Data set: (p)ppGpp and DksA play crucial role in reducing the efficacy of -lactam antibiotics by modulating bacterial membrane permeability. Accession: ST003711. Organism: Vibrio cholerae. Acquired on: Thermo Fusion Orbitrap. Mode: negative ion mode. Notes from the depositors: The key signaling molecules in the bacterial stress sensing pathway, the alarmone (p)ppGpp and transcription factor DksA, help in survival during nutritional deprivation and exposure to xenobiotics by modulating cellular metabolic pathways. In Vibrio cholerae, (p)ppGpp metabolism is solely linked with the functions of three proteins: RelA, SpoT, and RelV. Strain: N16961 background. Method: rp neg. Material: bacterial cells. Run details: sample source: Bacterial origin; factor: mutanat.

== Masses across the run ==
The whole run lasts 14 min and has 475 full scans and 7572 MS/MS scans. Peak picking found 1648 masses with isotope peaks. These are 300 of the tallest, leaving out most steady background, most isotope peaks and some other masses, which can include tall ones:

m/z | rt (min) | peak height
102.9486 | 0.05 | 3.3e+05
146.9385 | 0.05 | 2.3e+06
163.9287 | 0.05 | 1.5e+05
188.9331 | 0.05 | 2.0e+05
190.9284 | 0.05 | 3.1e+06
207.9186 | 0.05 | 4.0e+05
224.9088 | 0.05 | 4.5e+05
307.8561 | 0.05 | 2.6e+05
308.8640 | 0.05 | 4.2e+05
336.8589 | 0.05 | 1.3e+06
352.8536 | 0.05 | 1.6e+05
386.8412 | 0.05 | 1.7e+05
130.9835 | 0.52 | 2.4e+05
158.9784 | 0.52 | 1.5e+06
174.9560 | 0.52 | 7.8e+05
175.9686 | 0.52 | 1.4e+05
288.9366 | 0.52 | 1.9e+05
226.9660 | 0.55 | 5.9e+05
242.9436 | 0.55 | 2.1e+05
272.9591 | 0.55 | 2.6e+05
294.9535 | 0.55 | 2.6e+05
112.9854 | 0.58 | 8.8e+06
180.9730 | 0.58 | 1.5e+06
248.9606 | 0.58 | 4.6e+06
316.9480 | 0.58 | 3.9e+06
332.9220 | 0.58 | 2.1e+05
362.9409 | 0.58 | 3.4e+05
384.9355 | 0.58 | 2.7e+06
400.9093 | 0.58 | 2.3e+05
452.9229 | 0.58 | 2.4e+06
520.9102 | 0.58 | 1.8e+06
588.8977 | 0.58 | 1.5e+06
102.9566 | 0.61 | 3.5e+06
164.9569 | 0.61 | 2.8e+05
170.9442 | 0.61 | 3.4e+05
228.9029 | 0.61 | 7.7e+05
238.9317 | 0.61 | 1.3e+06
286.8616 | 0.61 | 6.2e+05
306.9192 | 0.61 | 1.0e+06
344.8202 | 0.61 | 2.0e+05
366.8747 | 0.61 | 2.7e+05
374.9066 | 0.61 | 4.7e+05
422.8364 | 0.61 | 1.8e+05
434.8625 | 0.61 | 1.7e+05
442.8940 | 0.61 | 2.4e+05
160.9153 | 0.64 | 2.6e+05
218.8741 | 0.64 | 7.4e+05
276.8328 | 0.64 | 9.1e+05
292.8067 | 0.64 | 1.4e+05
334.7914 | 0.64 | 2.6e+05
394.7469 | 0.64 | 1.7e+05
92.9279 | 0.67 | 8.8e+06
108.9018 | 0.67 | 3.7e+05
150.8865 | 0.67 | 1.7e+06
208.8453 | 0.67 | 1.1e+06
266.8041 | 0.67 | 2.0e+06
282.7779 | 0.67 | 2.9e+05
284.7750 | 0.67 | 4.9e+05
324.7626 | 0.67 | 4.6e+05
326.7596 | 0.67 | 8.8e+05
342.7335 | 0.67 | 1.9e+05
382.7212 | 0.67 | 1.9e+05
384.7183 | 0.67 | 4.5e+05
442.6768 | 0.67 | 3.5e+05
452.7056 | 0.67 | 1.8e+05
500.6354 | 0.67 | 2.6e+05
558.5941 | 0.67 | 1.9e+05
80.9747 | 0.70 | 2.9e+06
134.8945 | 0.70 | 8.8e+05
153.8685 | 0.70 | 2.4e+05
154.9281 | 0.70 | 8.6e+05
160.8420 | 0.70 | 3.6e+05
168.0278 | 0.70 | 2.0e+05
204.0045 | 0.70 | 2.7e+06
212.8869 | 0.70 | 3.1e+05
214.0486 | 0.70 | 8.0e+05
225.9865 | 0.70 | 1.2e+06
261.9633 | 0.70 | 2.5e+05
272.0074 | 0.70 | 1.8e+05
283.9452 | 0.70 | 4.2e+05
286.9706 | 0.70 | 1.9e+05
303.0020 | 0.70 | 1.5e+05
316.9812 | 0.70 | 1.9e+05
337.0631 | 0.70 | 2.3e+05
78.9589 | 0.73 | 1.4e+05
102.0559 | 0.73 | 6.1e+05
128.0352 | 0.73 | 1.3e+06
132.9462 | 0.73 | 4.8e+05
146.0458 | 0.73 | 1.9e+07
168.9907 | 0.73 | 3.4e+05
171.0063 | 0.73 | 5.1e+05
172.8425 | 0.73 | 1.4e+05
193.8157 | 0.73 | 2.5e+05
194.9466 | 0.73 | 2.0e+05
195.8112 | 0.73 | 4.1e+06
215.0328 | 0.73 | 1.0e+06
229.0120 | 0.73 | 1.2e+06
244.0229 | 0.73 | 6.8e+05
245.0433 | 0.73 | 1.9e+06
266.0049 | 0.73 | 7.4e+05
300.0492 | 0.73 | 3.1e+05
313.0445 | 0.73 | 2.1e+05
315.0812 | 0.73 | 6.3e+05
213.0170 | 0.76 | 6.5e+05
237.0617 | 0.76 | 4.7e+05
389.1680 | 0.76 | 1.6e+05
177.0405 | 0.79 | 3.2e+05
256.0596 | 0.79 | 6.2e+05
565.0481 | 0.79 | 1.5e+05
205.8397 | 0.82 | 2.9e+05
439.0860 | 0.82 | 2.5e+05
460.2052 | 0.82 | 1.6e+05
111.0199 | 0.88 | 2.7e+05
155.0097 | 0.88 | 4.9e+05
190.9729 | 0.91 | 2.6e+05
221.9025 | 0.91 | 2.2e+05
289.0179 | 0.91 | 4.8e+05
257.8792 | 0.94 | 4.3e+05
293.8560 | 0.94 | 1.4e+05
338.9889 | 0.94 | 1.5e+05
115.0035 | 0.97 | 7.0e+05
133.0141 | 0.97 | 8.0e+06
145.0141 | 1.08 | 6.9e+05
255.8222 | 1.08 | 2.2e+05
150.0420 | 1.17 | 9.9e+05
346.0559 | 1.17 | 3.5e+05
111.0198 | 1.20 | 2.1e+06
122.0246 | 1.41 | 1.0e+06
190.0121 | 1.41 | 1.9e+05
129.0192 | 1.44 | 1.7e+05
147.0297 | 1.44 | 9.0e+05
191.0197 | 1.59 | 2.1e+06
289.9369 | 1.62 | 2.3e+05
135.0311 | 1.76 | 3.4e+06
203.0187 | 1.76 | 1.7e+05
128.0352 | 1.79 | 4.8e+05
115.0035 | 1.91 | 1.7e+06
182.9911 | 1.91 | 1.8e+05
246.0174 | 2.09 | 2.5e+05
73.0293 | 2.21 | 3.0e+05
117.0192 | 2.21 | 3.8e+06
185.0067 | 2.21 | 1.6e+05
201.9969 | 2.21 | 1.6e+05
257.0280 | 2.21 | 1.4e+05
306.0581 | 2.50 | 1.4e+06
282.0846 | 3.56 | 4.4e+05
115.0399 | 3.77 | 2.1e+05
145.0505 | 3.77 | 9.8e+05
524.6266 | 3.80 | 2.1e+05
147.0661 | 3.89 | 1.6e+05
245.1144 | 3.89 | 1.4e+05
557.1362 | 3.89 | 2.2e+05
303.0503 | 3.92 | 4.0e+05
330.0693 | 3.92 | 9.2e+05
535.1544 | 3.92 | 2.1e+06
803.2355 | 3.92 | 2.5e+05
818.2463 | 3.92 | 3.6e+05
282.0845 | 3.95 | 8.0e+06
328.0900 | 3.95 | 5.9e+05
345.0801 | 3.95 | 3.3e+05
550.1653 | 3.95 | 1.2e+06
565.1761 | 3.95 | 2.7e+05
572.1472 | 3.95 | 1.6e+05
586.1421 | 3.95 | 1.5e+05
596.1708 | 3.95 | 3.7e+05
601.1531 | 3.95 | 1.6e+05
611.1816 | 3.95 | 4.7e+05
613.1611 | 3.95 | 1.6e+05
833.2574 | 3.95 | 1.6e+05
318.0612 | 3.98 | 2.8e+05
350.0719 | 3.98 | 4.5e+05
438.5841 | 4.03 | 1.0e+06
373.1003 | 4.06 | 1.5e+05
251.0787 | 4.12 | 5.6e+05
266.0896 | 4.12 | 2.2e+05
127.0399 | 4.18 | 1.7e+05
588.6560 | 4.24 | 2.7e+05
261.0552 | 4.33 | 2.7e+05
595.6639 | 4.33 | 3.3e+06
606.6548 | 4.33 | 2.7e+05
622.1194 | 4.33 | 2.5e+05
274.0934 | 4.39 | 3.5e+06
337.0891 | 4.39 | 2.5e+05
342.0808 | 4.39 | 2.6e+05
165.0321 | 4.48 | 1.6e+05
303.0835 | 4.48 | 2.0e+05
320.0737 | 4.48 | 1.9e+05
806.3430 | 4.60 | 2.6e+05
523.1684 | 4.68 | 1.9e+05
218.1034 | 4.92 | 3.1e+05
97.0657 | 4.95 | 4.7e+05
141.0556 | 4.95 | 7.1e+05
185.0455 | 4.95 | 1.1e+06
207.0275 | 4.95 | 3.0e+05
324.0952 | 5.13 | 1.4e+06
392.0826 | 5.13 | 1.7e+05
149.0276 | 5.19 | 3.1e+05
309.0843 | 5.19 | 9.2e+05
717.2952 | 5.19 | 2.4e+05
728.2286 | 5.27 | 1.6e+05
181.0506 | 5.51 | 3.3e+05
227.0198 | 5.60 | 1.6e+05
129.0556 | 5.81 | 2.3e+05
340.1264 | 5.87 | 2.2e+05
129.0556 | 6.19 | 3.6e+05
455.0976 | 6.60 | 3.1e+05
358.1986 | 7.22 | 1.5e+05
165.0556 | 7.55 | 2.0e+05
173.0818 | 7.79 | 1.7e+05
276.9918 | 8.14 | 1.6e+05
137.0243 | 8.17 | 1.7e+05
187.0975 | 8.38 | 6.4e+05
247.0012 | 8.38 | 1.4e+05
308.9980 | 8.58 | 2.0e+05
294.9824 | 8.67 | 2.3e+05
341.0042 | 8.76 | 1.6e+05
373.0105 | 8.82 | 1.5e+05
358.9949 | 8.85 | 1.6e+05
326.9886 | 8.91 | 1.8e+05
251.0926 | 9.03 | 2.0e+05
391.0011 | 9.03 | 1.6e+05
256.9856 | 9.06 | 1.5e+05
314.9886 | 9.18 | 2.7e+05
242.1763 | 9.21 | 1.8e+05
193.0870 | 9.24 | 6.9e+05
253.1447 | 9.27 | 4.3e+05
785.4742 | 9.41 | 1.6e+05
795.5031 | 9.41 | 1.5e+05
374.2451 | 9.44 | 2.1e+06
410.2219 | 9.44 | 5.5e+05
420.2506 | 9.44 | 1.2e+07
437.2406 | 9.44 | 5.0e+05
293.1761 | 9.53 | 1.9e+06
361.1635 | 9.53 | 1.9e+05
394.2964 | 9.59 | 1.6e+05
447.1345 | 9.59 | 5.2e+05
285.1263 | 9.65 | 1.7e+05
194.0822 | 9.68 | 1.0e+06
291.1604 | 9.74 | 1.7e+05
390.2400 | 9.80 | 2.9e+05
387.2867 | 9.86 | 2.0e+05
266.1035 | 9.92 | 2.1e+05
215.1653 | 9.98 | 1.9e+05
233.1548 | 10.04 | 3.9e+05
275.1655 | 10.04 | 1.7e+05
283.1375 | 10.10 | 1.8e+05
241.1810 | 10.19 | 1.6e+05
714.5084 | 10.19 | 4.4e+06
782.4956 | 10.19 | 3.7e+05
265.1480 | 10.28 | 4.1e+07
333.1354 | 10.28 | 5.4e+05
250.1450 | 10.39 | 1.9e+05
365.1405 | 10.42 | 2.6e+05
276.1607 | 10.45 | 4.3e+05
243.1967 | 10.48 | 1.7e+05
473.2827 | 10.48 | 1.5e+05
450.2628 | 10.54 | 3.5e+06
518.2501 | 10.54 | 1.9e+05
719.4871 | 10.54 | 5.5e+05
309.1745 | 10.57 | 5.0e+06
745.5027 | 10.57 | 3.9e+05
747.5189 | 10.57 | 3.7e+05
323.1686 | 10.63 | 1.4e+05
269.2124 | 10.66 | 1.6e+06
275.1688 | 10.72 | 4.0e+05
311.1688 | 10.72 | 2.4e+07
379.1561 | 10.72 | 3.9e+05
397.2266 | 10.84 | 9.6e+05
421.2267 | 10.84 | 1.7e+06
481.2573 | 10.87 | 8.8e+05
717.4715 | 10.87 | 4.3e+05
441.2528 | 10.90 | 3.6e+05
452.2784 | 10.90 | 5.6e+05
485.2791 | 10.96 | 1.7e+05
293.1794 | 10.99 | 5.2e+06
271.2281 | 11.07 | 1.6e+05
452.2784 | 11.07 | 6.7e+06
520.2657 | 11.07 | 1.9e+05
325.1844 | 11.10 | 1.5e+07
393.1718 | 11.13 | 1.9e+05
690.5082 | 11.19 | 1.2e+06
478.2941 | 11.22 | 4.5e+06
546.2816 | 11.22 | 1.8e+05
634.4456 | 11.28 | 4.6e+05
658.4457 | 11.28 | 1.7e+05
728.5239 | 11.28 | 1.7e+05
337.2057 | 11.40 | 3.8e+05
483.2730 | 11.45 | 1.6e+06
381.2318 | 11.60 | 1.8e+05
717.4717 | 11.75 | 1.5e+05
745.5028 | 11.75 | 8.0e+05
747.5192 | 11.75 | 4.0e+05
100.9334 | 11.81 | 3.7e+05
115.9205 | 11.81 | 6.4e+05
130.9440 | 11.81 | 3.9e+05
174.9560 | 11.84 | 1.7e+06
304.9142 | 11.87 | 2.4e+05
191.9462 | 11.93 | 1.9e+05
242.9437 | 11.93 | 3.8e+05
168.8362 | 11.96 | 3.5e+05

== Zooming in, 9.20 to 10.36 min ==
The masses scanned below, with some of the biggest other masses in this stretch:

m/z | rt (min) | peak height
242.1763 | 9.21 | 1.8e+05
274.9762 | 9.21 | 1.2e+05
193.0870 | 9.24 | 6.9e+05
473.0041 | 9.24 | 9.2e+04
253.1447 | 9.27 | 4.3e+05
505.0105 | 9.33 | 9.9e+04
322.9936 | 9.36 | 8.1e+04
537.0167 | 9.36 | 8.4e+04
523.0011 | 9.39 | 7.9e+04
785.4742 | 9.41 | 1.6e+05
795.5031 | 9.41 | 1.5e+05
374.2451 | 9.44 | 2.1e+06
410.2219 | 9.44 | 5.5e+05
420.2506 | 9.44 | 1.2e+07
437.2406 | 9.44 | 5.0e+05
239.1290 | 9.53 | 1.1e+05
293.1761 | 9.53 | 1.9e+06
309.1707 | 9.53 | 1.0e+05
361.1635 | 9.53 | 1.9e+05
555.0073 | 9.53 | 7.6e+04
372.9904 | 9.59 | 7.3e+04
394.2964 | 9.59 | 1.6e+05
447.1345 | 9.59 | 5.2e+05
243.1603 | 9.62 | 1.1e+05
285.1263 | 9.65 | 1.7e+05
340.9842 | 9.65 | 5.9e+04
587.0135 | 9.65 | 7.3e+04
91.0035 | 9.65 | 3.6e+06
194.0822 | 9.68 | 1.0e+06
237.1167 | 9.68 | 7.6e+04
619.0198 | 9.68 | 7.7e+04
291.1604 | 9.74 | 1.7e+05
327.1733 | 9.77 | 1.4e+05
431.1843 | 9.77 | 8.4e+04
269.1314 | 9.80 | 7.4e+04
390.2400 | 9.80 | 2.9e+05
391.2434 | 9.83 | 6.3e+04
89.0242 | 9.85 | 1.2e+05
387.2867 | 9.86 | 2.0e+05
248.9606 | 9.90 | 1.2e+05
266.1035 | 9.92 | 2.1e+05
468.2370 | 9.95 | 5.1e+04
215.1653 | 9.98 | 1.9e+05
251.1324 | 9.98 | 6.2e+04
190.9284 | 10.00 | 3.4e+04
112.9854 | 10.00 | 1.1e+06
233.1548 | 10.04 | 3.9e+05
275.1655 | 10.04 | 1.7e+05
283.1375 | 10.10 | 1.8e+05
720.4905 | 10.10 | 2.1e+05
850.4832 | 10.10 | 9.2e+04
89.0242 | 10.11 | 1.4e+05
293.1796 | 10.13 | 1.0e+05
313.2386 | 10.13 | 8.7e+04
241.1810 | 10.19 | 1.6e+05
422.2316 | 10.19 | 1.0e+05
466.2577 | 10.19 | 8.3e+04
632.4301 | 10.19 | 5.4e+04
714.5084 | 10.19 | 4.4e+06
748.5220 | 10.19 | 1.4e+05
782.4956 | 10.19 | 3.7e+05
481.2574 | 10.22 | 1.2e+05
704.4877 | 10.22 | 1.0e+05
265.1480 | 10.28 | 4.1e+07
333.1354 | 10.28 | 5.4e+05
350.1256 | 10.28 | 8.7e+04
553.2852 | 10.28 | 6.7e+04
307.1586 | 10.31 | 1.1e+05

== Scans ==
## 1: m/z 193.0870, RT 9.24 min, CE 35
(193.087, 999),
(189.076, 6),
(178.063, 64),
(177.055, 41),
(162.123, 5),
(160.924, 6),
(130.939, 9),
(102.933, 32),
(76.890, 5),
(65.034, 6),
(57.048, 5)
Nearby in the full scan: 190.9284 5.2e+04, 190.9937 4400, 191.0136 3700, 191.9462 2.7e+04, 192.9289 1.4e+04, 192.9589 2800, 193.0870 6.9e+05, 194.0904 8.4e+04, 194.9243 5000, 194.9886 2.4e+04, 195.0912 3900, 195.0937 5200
Likely formula C11H14O3 ([M-H]-, ion C11H13O3-). Confidence 0.96.
Annotated peaks: 193.087 = C11H13O3- precursor | 178.063 = C10H10O3-• | 177.055 = C10H9O3- (CH4 lost)

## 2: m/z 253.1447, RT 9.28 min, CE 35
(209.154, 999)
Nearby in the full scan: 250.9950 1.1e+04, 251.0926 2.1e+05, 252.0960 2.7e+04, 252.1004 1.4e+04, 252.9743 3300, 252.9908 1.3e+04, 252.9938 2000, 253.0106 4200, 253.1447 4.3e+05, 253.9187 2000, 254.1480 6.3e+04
Likely formula C14H22O4 ([M-H]-, ion C14H21O4-). Confidence 0.92.
Annotated peaks: 209.154 = C13H21O2- (CO2 lost)
Possible structures for C14H22O4 [M-H]- (probability): 15% C=C1C(=O)OC(CCCCCCCC)C1C(=O)O | 85% none of these

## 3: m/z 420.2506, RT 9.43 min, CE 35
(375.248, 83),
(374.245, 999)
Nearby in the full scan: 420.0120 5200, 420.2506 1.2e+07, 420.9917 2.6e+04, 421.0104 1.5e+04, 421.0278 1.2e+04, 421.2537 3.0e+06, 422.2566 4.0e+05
The ion is C22H34N3O5-. Confidence 0.96. Class: Benzene and substituted derivatives.
Annotated peaks: 374.245 = C21H32N3O3- (CH2O2 lost)

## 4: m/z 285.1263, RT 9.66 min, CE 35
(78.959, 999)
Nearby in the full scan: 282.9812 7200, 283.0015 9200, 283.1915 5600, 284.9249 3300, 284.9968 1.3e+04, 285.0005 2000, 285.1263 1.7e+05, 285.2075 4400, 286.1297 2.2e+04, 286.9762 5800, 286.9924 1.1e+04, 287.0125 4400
Likely formula C14H23O4P ([M-H]-, ion C14H22O4P-). Confidence 0.91. Class: Organic phosphoric acids and derivatives.
Annotated peaks: 78.959 = O3P-
Possible structures for C14H23O4P [M-H]- (probability): 12% (4-octylphenyl) dihydrogen phosphate, CCCCCCCCc1ccc(OP(=O)(O)O)cc1 | 6% (2,4-ditert-butylphenyl) dihydrogen phosphate, CC(C)(C)c1ccc(OP(=O)(O)O)c(C(C)(C)C)c1 | 82% none of these

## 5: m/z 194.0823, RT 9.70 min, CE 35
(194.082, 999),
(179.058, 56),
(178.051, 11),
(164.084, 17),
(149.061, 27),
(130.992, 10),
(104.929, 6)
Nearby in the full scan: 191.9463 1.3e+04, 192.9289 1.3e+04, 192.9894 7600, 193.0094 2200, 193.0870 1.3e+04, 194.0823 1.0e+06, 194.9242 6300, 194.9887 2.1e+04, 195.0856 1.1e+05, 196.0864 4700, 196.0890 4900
Likely formula C10H13NO3 ([M-H]-, ion C10H12NO3-). Confidence 1.00.
Annotated peaks: 194.082 = C10H12NO3- precursor | 179.058 = C9H9NO3-• | 178.051 = C9H8NO3- (CH4 lost) | 149.061 = C9H9O2- (CH3NO lost)
Possible structures for C10H13NO3 [M-H]- (probability): 15% 2-tert-butyl-4-nitrophenol, CC(C)(C)c1cc([N+](=O)[O-])ccc1O | 85% none of these

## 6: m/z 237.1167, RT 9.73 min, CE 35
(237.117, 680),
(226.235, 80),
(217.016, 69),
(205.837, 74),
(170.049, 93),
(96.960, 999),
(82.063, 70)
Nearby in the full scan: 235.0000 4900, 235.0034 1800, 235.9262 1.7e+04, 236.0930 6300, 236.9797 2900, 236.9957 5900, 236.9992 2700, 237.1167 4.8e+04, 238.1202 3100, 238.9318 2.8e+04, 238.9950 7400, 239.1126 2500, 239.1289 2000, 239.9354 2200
Likely formula C10H22O4S ([M-H]-, ion C10H21O4S-). Confidence 0.73.
Annotated peaks: 237.117 = C10H21O4S- precursor | 96.960 = HO4S- (C10H20 lost)
Possible structures for C10H22O4S [M-H]- (probability): 29% decyl hydrogen sulfate, CCCCCCCCCCOS(=O)(=O)O | 71% none of these

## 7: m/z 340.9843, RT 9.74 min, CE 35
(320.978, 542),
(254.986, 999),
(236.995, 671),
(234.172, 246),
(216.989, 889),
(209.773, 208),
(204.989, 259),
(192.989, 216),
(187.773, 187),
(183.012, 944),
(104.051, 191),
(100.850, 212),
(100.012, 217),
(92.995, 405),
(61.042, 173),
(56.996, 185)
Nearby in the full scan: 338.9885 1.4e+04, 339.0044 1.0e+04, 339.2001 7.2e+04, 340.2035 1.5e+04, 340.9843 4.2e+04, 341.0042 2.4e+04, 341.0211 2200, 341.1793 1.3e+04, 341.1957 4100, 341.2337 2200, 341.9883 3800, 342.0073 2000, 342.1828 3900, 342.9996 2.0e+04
Neutral losses: HF to 320.978. No formula scored well. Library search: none. The spectrum may be mixed.

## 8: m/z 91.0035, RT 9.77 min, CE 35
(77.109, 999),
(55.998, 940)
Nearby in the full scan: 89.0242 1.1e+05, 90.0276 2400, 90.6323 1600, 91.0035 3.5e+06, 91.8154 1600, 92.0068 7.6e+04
Likely inorganic or metal-containing ion. This scan alone may not settle the call. Confidence 0.78.

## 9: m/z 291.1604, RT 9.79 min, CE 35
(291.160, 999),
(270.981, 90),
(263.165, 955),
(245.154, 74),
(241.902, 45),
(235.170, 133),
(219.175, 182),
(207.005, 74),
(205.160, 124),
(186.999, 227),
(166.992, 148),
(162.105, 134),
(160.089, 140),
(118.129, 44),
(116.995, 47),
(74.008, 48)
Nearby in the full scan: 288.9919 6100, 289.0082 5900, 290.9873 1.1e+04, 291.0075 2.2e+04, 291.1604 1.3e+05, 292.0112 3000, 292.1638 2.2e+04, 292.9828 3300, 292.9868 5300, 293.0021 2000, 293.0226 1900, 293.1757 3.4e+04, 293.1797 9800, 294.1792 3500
The ion is C17H23O4-. Confidence 0.99.
Annotated peaks: 291.160 = C17H23O4- precursor | 263.165 = C16H23O3- (CO lost) | 245.154 = C16H21O2- (CH2O2 lost) | 235.170 = C15H23O2- (C2O2 lost) | 219.175 = C15H23O- (C2O3 lost) | 205.160 = C14H21O- (C3H2O3 lost) | 162.105 = C11H14O-• | 160.089 = C11H12O-•

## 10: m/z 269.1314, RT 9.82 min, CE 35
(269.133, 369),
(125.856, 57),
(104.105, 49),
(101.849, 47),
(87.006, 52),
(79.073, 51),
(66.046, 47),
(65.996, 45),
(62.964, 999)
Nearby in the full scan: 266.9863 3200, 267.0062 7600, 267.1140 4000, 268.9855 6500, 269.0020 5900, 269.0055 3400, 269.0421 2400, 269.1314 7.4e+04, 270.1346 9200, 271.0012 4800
Ion formula probably C14H22O3P-. Confidence 0.67.

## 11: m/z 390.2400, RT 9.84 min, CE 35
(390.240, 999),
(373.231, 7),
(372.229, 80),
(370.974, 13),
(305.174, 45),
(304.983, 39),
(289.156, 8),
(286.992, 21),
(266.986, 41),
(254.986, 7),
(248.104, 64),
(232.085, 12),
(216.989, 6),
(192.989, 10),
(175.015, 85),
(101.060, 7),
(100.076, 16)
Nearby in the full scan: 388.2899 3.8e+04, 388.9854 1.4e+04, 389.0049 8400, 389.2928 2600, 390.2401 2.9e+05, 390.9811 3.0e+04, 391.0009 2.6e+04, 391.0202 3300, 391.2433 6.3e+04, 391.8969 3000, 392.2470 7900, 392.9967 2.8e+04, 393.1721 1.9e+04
Likely formula C21H33N3O4 ([M-H]-, ion C21H32N3O4-). Confidence 0.87.
Annotated peaks: 390.240 = C21H32N3O4- precursor | 372.229 = C21H30N3O3- (H2O lost) | 289.156 = C16H21N2O3- (C5H11NO lost) | 248.104 = C12H14N3O3- (C9H18O lost) | 232.085 = C12H12N2O3-• | 101.060 = C5H9O2- | 100.076 = C5H10NO-
Possible structures for C21H33N3O4 [M-H]- (probability): 14% CC(C)(C)C(=O)Nc1cc(NC(=O)C(C)(C)C)c(O)c(NC(=O)C(C)(C)C)c1 (in silico) | 6% CC(C)(C)NC(=O)c1cc(NC(=O)C(C)(C)C)c(O)c(NC(=O)C(C)(C)C)c1 | 3% CC(C)(C)NC(=O)c1cc(NC(=O)C(C)(C)C)cc(NC(=O)C(C)(C)C)c1O | 77% none of these

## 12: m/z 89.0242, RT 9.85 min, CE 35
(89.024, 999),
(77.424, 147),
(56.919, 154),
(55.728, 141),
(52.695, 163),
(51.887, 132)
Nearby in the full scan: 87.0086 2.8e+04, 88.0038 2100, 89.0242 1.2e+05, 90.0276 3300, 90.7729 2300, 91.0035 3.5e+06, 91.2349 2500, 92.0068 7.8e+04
Ion formula probably C3H5O3-. May be an in-source fragment.

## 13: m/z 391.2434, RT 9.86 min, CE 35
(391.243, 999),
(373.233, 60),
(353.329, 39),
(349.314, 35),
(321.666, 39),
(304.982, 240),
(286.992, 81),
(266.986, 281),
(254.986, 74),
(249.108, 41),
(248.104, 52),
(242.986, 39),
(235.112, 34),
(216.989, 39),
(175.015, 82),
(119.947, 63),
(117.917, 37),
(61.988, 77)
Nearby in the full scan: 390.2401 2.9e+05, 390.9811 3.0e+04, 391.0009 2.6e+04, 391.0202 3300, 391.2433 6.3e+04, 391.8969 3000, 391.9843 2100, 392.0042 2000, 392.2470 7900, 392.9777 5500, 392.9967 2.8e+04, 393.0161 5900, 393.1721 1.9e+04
Ion formula probably C21H32N3O4-. The selected precursor is its M+1 isotope peak. The spectrum may be mixed.

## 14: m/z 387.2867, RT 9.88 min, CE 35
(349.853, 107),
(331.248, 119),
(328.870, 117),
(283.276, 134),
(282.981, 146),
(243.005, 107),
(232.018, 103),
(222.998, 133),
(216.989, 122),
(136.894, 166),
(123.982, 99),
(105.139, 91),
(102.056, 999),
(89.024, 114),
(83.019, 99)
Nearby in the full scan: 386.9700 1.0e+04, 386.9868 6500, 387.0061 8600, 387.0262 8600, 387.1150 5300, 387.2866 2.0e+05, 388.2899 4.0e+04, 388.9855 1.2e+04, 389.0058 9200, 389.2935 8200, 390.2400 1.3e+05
Ion formula probably C20H39N2O5-. Confidence 0.70.
Annotated peaks: 331.248 = C18H35O5- (C2H4N2 lost) | 283.276 = C17H35N2O- (C3H4O4 lost) | 102.056 = C4H8NO2- | 89.024 = C3H5O3-

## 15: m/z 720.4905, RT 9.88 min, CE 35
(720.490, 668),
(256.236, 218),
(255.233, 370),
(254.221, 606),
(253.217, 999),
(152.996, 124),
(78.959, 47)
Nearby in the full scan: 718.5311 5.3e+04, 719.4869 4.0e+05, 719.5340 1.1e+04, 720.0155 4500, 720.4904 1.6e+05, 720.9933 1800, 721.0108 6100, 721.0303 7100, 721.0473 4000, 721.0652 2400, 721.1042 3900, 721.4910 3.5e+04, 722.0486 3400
Ion formula probably C38H72O10P-.

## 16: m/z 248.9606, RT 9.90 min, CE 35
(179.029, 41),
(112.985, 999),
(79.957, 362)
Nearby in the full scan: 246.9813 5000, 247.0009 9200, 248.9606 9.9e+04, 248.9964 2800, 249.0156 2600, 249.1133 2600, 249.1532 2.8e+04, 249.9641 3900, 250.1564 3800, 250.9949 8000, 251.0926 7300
Likely inorganic or metal-containing ion. Confidence 0.80.

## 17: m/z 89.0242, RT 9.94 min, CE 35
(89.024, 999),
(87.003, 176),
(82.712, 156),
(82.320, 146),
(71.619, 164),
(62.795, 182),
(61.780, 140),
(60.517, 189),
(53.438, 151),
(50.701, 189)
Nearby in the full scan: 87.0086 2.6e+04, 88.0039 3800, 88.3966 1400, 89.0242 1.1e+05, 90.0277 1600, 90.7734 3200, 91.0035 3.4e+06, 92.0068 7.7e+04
Ion formula probably C3H5O3-. May be an in-source fragment. Some main peaks are unassigned, so the spectrum may be mixed.

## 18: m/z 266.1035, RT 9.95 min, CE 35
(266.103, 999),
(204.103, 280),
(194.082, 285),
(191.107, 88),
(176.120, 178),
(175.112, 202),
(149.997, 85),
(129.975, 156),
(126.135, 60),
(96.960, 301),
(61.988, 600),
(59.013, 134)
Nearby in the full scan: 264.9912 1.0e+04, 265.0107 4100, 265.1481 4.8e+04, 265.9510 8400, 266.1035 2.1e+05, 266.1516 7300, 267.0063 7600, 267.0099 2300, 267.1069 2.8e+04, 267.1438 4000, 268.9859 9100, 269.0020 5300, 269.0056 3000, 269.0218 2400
Ion formula probably C13H16NO5-. Confidence 0.81.
Annotated peaks: 266.103 = C13H16NO5- precursor | 204.103 = C12H14NO2- (CH2O3 lost) | 194.082 = C10H12NO3- (C3H4O2 lost) | 191.107 = C12H15O2- (CHNO3 lost) | 176.120 = C12H16O-• | 175.112 = C12H15O- (CHNO4 lost) | 59.013 = C2H3O2-

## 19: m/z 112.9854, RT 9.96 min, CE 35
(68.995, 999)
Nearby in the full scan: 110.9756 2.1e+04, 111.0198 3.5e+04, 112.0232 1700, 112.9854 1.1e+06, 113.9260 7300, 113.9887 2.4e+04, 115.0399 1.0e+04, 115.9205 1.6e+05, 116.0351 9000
Likely Trifluoroacetic acid, O=C(O)C(F)(F)F (C2HF3O2, [M-H]-). Confidence 0.81. Class: Carboxylic acids and derivatives.
Annotated peaks: 68.995 = CF3- (CO2 lost)
Possible structures for C2HF3O2 [M-H]- (probability): 81% Trifluoroacetic acid, O=C(O)C(F)(F)F | 19% none of these

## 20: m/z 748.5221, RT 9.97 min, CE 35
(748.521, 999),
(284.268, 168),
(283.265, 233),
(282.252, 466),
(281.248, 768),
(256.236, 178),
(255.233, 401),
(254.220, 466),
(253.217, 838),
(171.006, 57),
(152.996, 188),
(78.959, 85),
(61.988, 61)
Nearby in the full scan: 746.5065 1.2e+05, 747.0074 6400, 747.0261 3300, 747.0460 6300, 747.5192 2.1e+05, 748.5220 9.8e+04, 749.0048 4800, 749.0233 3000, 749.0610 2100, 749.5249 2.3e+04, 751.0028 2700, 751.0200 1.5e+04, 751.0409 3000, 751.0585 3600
Ion formula probably C40H76O10P-.

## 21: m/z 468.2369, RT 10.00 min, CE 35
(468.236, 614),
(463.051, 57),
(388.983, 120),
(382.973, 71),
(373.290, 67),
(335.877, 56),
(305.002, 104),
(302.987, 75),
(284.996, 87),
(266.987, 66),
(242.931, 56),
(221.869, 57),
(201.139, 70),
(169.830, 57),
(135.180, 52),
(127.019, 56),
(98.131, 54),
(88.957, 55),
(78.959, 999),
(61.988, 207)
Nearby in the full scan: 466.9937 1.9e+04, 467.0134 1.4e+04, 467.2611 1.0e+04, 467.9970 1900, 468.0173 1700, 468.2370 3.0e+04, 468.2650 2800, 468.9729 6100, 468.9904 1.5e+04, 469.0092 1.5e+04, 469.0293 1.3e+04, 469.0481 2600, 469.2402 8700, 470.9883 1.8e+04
Ion formula probably C20H39NO9P-. This ion alone may not settle the call. Confidence 0.72.
Annotated peaks: 468.236 = C20H39NO9P- precursor | 78.959 = O3P-

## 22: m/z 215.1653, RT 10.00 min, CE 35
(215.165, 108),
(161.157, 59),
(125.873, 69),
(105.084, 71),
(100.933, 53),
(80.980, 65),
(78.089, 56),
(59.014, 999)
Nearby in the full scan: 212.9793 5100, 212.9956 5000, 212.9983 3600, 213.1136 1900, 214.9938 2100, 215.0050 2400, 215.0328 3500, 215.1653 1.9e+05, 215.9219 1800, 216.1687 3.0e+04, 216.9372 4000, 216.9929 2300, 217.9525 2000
Likely 3-hydroxylauric acid, CCCCCCCCCC(O)CC(=O)O or a close isomer (C12H24O3, [M-H]-). Confidence 0.76.
Annotated peaks: 215.165 = C12H23O3- precursor | 59.014 = C2H3O2- (C10H20O lost)

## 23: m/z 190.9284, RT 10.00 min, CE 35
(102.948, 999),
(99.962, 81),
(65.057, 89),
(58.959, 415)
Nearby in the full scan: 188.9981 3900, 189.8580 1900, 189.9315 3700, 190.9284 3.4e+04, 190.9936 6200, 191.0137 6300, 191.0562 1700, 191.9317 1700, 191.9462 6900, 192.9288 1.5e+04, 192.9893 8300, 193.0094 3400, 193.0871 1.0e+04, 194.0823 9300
Likely inorganic or metal-containing ion. This scan alone may not settle the call. Confidence 0.78.

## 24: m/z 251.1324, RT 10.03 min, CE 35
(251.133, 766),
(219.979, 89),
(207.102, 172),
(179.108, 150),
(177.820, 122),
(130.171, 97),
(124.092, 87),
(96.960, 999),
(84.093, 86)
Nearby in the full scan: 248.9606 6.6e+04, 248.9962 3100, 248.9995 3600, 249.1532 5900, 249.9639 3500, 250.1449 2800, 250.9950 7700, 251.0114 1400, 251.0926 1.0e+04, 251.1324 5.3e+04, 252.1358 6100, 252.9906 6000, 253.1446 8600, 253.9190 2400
Formula candidates: C11H23O4S- 0.85. Top candidate: [M-H]- of C11H24O4S. If C11H23O4S-: assigned product ions: 179.108 C11H15O2-, 96.960 HO4S-. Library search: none.

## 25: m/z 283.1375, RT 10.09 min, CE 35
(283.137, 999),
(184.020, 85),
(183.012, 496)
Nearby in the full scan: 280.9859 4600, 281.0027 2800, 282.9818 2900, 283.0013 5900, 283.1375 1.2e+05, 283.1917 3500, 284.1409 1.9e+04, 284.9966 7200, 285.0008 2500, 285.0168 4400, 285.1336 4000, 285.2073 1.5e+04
Likely formula C15H24O3S ([M-H]-, ion C15H23O3S-). Confidence 0.98.
Annotated peaks: 283.137 = C15H23O3S- precursor | 184.020 = C8H8O3S-• | 183.012 = C8H7O3S- (C7H16 lost)
Possible structures for C15H24O3S [M-H]- (probability): 10% 4-nonan-2-ylbenzenesulfonic acid, CCCCCCCC(C)c1ccc(S(=O)(=O)O)cc1 | 4% 4-(4,6-dimethylheptan-2-yl)benzenesulfonic acid, CC(C)CC(C)CC(C)c1ccc(S(=O)(=O)O)cc1 | 86% none of these

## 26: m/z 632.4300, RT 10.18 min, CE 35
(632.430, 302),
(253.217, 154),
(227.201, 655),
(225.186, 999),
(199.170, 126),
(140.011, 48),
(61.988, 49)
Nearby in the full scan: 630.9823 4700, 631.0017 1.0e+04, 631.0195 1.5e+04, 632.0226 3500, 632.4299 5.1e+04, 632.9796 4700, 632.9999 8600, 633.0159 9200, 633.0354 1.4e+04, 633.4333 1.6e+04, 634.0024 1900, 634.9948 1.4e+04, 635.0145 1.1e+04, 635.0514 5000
Level 3: PE 14:0_14:1 | C33H64NO8P | [M-H]-.
Annotated peaks: 632.430 = C33H63NO8P- precursor | 253.217 = C16H29O2- | 227.201 = C14H27O2- | 225.186 = C14H25O2- | 199.170 = C12H23O2- | 140.011 = C2H7NO4P-

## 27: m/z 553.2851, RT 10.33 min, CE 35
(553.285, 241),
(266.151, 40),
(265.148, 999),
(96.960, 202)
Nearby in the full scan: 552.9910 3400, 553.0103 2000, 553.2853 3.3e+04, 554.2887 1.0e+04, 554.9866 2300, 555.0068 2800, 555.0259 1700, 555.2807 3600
The ion is C24H50NaO8S2-. This ion alone may not settle the call. Confidence 0.93.
Annotated peaks: 553.285 = C24H50NaO8S2- precursor | 265.148 = C12H25O4S- | 96.960 = HO4S-

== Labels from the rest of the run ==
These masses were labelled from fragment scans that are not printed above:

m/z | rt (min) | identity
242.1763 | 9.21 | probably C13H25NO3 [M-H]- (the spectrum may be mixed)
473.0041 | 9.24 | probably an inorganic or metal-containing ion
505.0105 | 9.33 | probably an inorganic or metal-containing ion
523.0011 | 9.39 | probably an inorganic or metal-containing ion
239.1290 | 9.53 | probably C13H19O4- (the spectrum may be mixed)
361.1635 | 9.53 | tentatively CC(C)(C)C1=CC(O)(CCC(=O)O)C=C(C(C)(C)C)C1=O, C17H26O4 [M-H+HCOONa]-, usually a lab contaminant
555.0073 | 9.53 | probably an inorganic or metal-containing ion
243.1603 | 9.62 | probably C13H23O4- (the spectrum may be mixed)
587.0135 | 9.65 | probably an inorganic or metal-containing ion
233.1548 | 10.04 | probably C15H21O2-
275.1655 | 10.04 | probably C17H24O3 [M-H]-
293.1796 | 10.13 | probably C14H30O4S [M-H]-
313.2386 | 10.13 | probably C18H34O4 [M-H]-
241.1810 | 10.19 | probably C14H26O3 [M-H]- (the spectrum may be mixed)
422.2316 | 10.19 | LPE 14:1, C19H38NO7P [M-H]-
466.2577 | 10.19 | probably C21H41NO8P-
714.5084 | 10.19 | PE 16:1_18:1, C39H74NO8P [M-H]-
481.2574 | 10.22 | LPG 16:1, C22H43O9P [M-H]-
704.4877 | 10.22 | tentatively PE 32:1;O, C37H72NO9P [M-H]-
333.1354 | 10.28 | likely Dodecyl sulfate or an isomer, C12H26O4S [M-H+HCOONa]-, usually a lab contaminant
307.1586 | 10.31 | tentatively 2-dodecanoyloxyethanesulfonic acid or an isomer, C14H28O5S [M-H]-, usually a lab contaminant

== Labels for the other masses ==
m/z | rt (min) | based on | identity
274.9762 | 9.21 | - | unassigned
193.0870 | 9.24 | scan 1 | probably C11H14O3 [M-H]-
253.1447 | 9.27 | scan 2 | probably C14H22O4 [M-H]-
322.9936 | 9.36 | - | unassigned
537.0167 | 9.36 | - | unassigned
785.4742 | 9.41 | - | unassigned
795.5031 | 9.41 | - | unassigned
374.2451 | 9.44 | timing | probably [M-H]- of the molecule that gives 420.2506 (C21H33N3O3)
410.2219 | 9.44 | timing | probably [M+Cl]- of the molecule that gives 420.2506 (C21H33N3O3)
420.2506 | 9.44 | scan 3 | C22H34N3O5-, which with 374.2451, 410.2219 and 437.2406 fits [M+HCOO]- of C21H33N3O3
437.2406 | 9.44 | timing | probably [M+NO3]- of the molecule that gives 420.2506 (C21H33N3O3)
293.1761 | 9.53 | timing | probably [M-H]- of the molecule that gives 361.1635 (tentatively CC(C)(C)C1=CC(O)(CCC(=O)O)C=C(C(C)(C)C)C1=O), usually a lab contaminant
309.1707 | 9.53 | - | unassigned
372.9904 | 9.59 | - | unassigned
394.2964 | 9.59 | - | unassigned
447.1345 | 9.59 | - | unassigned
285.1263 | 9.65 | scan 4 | probably C14H23O4P [M-H]-
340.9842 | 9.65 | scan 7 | unassigned
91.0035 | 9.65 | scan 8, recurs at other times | probably an inorganic or metal-containing ion (perhaps background, or a peak's tail)
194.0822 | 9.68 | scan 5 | probably C10H13NO3 [M-H]-
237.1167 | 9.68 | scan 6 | probably C10H22O4S [M-H]-
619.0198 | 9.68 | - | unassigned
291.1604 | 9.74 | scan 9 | C17H23O4-
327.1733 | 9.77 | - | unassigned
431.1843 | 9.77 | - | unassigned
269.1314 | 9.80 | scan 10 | tentatively C14H22O3P-
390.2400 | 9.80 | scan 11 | probably C21H33N3O4 [M-H]-
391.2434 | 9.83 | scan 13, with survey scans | probably an isotope peak of 390.2400
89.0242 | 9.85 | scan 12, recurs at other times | tentatively C3H5O3- (perhaps background, or a peak's tail)
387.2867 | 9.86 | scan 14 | tentatively C20H39N2O5-
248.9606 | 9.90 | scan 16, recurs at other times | probably an inorganic or metal-containing ion (perhaps background, or a peak's tail)
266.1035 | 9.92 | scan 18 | tentatively C13H16NO5-
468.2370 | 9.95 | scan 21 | tentatively C20H39NO9P-
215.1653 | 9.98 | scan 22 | likely 3-hydroxylauric acid or an isomer, C12H24O3 [M-H]-
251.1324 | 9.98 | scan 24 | unassigned
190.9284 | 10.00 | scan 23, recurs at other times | probably an inorganic or metal-containing ion (perhaps background, or a peak's tail)
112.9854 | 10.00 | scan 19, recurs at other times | likely Trifluoroacetic acid, C2HF3O2 [M-H]-, usually a lab contaminant (perhaps background, or a peak's tail)
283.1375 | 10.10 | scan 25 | probably C15H24O3S [M-H]-
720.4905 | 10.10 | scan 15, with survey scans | probably an isotope peak of 719.4870
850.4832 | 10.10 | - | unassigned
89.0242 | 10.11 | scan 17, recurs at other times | tentatively C3H5O3- (the spectrum may be mixed) (perhaps background, or a peak's tail)
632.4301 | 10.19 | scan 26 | PE 14:0_14:1, C33H64NO8P [M-H]-
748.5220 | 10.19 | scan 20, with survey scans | probably an isotope peak of 747.5189
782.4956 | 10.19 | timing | probably [M-H+HCOONa]- of the molecule that gives 714.5084 (PE 16:1_18:1)
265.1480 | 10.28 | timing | probably [M-H]- of the molecule that gives 333.1354 (likely Dodecyl sulfate or an isomer), usually a lab contaminant
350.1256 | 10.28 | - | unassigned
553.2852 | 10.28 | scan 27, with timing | probably [2M+Na-2H]- of the molecule that gives 333.1354 (likely Dodecyl sulfate or an isomer), usually a lab contaminant

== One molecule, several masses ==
- At 9.44 min, 4 masses probably come from one molecule, C21H33N3O3: 420.2506 [M+HCOO]-, 374.2451 [M-H]-, 410.2219 [M+Cl]- and 437.2406 [M+NO3]-.
- At 9.53 min, 2 masses probably come from one molecule, tentatively CC(C)(C)C1=CC(O)(CCC(=O)O)C=C(C(C)(C)C)C1=O (C17H26O4), usually a lab contaminant: 361.1635 [M-H+HCOONa]- and 293.1761 [M-H]-.
- At 10.19 min, 2 masses probably come from one molecule, PE 16:1_18:1 (C39H74NO8P): 714.5084 [M-H]- and 782.4956 [M-H+HCOONa]-.
- At 10.28 min, 3 masses probably come from one molecule, likely Dodecyl sulfate or an isomer (C12H26O4S), usually a lab contaminant: 333.1354 [M-H+HCOONa]-, 265.1480 [M-H]- and 553.2852 [2M+Na-2H]-.